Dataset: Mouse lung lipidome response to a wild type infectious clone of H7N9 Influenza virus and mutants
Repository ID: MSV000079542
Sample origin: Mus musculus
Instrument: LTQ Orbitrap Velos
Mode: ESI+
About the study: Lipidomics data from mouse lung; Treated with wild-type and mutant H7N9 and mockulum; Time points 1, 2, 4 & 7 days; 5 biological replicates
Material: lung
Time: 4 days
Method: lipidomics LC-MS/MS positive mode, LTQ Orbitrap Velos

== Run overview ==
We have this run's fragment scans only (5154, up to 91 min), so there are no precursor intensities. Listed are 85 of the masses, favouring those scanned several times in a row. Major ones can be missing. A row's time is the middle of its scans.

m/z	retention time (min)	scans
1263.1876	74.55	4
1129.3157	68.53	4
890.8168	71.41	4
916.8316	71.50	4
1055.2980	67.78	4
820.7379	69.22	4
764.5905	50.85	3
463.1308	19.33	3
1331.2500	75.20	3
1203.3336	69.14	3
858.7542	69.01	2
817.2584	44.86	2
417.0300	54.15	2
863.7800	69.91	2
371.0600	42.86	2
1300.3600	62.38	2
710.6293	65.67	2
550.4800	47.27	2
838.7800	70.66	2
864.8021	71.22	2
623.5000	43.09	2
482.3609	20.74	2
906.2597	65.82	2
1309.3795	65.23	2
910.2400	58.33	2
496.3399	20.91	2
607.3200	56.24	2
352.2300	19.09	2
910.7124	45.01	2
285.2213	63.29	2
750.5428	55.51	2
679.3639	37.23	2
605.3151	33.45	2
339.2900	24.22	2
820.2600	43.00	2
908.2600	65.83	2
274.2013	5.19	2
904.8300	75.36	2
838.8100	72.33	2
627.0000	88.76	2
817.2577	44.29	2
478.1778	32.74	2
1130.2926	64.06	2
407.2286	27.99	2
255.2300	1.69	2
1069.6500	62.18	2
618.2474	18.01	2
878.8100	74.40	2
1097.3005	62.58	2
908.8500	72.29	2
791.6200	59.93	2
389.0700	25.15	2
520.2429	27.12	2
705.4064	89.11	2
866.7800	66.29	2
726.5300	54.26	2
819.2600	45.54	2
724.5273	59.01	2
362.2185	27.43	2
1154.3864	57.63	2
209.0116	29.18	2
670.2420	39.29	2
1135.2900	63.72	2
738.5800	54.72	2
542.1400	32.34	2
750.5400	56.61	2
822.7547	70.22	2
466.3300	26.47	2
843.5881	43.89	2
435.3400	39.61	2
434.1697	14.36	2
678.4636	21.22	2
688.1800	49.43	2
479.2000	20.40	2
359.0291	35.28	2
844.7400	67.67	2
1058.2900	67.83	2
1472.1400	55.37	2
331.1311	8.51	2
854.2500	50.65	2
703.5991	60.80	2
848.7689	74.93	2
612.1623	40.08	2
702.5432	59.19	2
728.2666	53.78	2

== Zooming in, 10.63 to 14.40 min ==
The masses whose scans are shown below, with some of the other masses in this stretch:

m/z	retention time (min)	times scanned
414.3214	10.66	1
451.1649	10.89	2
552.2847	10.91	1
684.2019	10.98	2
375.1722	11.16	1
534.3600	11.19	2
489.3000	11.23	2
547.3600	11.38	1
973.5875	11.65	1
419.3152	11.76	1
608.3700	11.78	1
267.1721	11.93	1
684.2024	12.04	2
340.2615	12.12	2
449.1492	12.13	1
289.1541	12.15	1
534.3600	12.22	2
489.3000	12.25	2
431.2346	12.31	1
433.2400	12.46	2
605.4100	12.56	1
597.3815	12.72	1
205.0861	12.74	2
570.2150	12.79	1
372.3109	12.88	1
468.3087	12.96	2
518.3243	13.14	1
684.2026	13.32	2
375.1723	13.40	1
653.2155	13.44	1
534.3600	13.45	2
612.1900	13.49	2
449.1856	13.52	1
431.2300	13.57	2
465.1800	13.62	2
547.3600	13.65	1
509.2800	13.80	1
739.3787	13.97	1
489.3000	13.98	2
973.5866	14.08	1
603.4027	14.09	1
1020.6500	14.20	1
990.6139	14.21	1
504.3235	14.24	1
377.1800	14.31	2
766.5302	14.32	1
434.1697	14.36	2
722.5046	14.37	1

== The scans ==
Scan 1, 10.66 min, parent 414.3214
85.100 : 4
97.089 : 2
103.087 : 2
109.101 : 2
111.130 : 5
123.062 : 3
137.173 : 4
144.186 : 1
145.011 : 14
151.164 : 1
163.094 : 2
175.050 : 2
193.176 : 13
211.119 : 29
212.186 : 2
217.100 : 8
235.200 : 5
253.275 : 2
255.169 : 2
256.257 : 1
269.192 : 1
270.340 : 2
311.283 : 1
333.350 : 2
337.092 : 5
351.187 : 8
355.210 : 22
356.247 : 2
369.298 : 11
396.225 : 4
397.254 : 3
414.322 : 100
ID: Small ions: 109.101 C8H13+, 103.087 C4H11N2O+. No formula scored well. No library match.

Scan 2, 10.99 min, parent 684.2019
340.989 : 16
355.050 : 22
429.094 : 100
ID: Reads as siloxane background ion. This scan alone may not settle the call. Confidence 0.93.

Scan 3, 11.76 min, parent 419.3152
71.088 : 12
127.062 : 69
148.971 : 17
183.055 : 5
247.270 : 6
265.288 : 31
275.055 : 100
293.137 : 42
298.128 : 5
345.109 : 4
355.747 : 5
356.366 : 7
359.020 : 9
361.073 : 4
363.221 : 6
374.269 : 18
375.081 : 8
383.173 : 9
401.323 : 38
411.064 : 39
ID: Best ion formula, uncertain: C26H43O4+. Much of the strong signal is not assigned to this ion.

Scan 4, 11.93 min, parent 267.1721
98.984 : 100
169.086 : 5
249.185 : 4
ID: Likely Tributyl phosphate, CCCCOP(=O)(OCCCC)OCCCC or a close isomer (C12H27O4P, [M+H]+). Confidence 0.75.
Candidates for C12H27O4P [M+H]+, with the chance of each:
- Tributyl phosphate, CCCCOP(=O)(OCCCC)OCCCC, p=34%
- something else, p=66%
Peak formulas, by exact mass:
- 98.984 = H4O4P+

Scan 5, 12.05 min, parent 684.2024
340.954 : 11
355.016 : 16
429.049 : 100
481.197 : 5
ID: Reads as siloxane background ion. This scan alone may not settle the call. Confidence 0.93.

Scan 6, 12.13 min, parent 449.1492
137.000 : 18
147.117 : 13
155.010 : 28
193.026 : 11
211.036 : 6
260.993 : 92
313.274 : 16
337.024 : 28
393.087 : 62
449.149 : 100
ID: Mass differences fit C4H8 to 393.087. Small ions: 147.117 C11H15+. No formula scored well. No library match.

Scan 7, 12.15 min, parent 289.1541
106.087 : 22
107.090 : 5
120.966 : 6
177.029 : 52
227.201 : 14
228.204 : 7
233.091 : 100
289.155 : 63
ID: C12H27NaO4P+; most likely C12H27O4P as [M+Na]+. No structure assigned. Confidence 0.90.
Candidates for C12H27O4P [M+Na]+, with the chance of each:
- Triisobutyl phosphate, CC(C)COP(=O)(OCC(C)C)OCC(C)C, p=26%
- Tributyl phosphate, CCCCOP(=O)(OCCCC)OCCCC, p=25%
- something else, p=49%
Peak formulas, by exact mass:
- 177.029 = C4H11NaO4P+
- 233.091 = C8H19NaO4P+ (C4H8 lost)
- 289.155 = C12H27NaO4P+ precursor

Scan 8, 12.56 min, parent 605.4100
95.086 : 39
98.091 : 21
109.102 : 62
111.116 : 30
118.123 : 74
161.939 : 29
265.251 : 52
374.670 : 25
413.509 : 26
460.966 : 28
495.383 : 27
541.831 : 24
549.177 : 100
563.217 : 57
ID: Small ions: 118.123 C6H16NO+, 111.116 C8H15+, 109.102 C8H13+, 95.086 C7H11+. No formula scored well. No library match.

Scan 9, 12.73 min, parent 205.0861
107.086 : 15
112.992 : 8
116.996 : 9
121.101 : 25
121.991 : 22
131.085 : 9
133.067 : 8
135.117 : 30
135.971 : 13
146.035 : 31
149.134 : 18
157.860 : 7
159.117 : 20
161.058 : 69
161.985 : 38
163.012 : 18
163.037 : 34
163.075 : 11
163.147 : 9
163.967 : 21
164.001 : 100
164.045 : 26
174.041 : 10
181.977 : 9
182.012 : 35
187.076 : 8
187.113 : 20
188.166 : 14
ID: Mass differences fit C2H2O to 163.075. Small ions: 107.086 C8H11+. No formula scored well. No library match.

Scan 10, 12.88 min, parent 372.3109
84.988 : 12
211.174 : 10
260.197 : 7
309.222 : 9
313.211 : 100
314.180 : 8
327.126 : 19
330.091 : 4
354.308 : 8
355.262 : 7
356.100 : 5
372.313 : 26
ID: Composition C21H42NO4+; not identified further. This scan alone may not settle the call. Much of the strong signal is not assigned to this ion.

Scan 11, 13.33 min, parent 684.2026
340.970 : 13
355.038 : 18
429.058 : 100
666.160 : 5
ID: Reads as siloxane background ion. This scan alone may not settle the call. Confidence 0.93.

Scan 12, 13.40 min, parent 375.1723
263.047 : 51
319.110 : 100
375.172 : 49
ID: Mass differences fit C4H8 to 319.110. Ranked ion formulas (unconfirmed): C21H28O4P+, score 0.64. If right, neutral C21H27O4P, [M+H]+. Assuming C21H28O4P+: peaks explained: 319.110 C17H20O4P+, 263.047 C13H12O4P+. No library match.

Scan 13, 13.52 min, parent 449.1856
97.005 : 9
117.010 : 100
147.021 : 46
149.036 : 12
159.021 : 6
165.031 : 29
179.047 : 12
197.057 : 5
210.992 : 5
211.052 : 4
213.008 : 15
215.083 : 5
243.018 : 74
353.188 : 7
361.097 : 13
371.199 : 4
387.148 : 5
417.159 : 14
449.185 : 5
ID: Best ion formula, uncertain: C20H35O7P2+. Confidence 0.58.
Peak formulas, by exact mass:
- 97.005 = CH6O3P+
- 147.021 = C5H8O3P+
- 149.036 = C5H10O3P+
- 159.021 = C6H8O3P+
- 165.031 = C5H10O4P+
- 179.047 = C6H12O4P+
- 210.992 = C5H9O5P2+
- 211.052 = C10H12O3P+
- 213.008 = C5H11O5P2+
- 215.083 = C10H16O3P+
- 243.018 = C6H13O6P2+
- 353.188 = C19H30O4P+ (CH5O3P lost)
- 361.097 = C15H23O6P2+ (C5H12O lost)
- 387.148 = C18H29O5P2+ (C2H6O2 lost)
- 417.159 = C19H31O6P2+ (CH4O lost)
- 449.185 = C20H35O7P2+ precursor

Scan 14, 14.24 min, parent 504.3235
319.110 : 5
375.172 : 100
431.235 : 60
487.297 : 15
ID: Best ion formula, uncertain: C29H47NO4P+. Confidence 0.59.
Candidates for C29H43O4P [M+NH4]+, with the chance of each:
- CC(C)(C)c1cc2c(c(C(C)(C)C)c1)OP(=O)(O)Oc1c(cc(C(C)(C)C)cc1C(C)(C)C)C2, p=29%
- something else, p=71%
Peak formulas, by exact mass:
- 319.110 = C17H20O4P+
- 375.172 = C21H28O4P+
- 431.235 = C25H36O4P+ (C4H11N lost)
- 487.297 = C29H44O4P+ (NH3 lost)

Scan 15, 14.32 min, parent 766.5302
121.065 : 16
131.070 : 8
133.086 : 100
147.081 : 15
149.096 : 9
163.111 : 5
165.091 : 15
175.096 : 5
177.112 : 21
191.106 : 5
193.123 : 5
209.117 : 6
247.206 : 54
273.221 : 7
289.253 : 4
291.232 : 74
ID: Tentatively CCCCCCCCCc1ccc(OCCOCCOCCOCCOCCOCCOCCOCCOCCOCCOCCOCCO)cc1 or a related isomer (C39H72O13, [M+NH4]+). Confidence 0.53.
Candidates for C39H72O13 [M+NH4]+, with the chance of each:
- CCCCCCCCCc1ccc(OCCOCCOCCOCCOCCOCCOCCOCCOCCOCCOCCOCCO)cc1, p=20%
- CCC(C)CCC(CC)c1ccc(OCCOCCOCCOCCOCCOCCOCCOCCOCCOCCOCCOCCO)cc1, p=4%
- CCCCCCC(C)(C)c1ccc(OCCOCCOCCOCCOCCOCCOCCOCCOCCOCCOCCOCCO)cc1, p=3%
- something else, p=73%
Peak formulas, by exact mass:
- 121.065 = C8H9O+
- 131.070 = C6H11O3+
- 133.086 = C6H13O3+
- 147.081 = C10H11O+
- 149.096 = C10H13O+
- 163.111 = C11H15O+
- 165.091 = C10H13O2+
- 175.096 = C8H15O4+
- 177.112 = C8H17O4+
- 191.106 = C12H15O2+
- 193.123 = C12H17O2+
- 209.117 = C12H17O3+
- 247.206 = C17H27O+
- 273.221 = C19H29O+
- 289.253 = C20H33O+
- 291.232 = C19H31O2+

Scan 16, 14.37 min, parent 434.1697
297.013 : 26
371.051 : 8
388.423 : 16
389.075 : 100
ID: Reads as siloxane background ion. This scan alone may not settle the call. Confidence 0.93.

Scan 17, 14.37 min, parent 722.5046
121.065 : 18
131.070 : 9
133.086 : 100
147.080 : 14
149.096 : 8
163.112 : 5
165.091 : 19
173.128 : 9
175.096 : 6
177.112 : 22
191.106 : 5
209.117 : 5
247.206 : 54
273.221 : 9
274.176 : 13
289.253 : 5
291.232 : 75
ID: Tentatively CCCCCCCCCc1ccc(OCCOCCOCCOCCOCCOCCOCCOCCOCCOCCOCCO)cc1 or a related isomer (C37H68O12, [M+NH4]+). Confidence 0.53. Class: Phenol ethers.
Candidates for C37H68O12 [M+NH4]+, with the chance of each:
- CCCCCCCCCc1ccc(OCCOCCOCCOCCOCCOCCOCCOCCOCCOCCOCCO)cc1, p=22%
- CCCCCCC(C)(C)c1ccc(OCCOCCOCCOCCOCCOCCOCCOCCOCCOCCOCCO)cc1, p=5%
- CCC(C)CCC(CC)c1ccc(OCCOCCOCCOCCOCCOCCOCCOCCOCCOCCOCCO)cc1, p=5%
- CCCCCC(C)(CC)c1ccc(OCCOCCOCCOCCOCCOCCOCCOCCOCCOCCOCCO)cc1, p=4%
- something else, p=64%
Peak formulas, by exact mass:
- 121.065 = C8H9O+
- 131.070 = C6H11O3+
- 133.086 = C6H13O3+
- 147.080 = C10H11O+
- 149.096 = C10H13O+
- 163.112 = C11H15O+
- 165.091 = C10H13O2+
- 175.096 = C8H15O4+
- 177.112 = C8H17O4+
- 191.106 = C12H15O2+
- 209.117 = C12H17O3+
- 247.206 = C17H27O+
- 273.221 = C19H29O+
- 289.253 = C20H33O+
- 291.232 = C19H31O2+

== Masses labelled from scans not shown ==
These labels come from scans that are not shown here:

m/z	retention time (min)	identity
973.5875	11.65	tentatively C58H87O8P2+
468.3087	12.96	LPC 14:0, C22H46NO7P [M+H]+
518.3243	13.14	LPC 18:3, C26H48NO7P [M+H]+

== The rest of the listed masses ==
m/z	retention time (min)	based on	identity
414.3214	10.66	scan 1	no label
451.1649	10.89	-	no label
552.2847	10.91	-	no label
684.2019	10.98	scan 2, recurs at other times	probably a siloxane background ion (perhaps background, or a peak's tail)
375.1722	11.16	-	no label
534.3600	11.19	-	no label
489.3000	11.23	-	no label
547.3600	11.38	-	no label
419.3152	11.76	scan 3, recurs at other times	tentatively C26H43O4+ (the spectrum may be mixed) (perhaps background, or a peak's tail)
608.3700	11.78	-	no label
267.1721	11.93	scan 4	likely Tributyl phosphate or an isomer, C12H27O4P [M+H]+, usually a lab contaminant
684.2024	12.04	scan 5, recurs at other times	probably a siloxane background ion (perhaps background, or a peak's tail)
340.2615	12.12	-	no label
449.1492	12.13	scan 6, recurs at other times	no label (perhaps background, or a peak's tail)
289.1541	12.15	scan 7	probably C12H27O4P [M+Na]+
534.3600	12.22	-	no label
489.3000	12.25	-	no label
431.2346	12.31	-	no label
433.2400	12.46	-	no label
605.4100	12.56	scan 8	no label
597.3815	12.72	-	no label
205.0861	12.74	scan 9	no label
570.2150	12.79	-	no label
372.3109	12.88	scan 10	probably C21H42NO4+ (the spectrum may be mixed)
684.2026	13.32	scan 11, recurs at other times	probably a siloxane background ion (perhaps background, or a peak's tail)
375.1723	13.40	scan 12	no label
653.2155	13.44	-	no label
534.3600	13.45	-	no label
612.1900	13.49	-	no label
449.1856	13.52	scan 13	tentatively C20H35O7P2+
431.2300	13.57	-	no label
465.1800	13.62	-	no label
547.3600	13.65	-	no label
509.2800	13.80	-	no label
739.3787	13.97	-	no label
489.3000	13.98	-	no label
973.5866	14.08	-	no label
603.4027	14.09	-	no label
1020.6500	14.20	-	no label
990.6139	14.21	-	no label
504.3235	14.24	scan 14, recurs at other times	tentatively C29H47NO4P+ (perhaps background, or a peak's tail)
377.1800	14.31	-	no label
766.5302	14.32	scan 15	tentatively CCCCCCCCCc1ccc(OCCOCCOCCOCCOCCOCCOCCOCCOCCOCCOCCOCCO)cc1 or an isomer, C39H72O13 [M+NH4]+, usually a lab contaminant
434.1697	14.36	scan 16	probably a siloxane background ion
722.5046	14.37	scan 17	tentatively CCCCCCCCCc1ccc(OCCOCCOCCOCCOCCOCCOCCOCCOCCOCCOCCO)cc1 or an isomer, C37H68O12 [M+NH4]+, usually a lab contaminant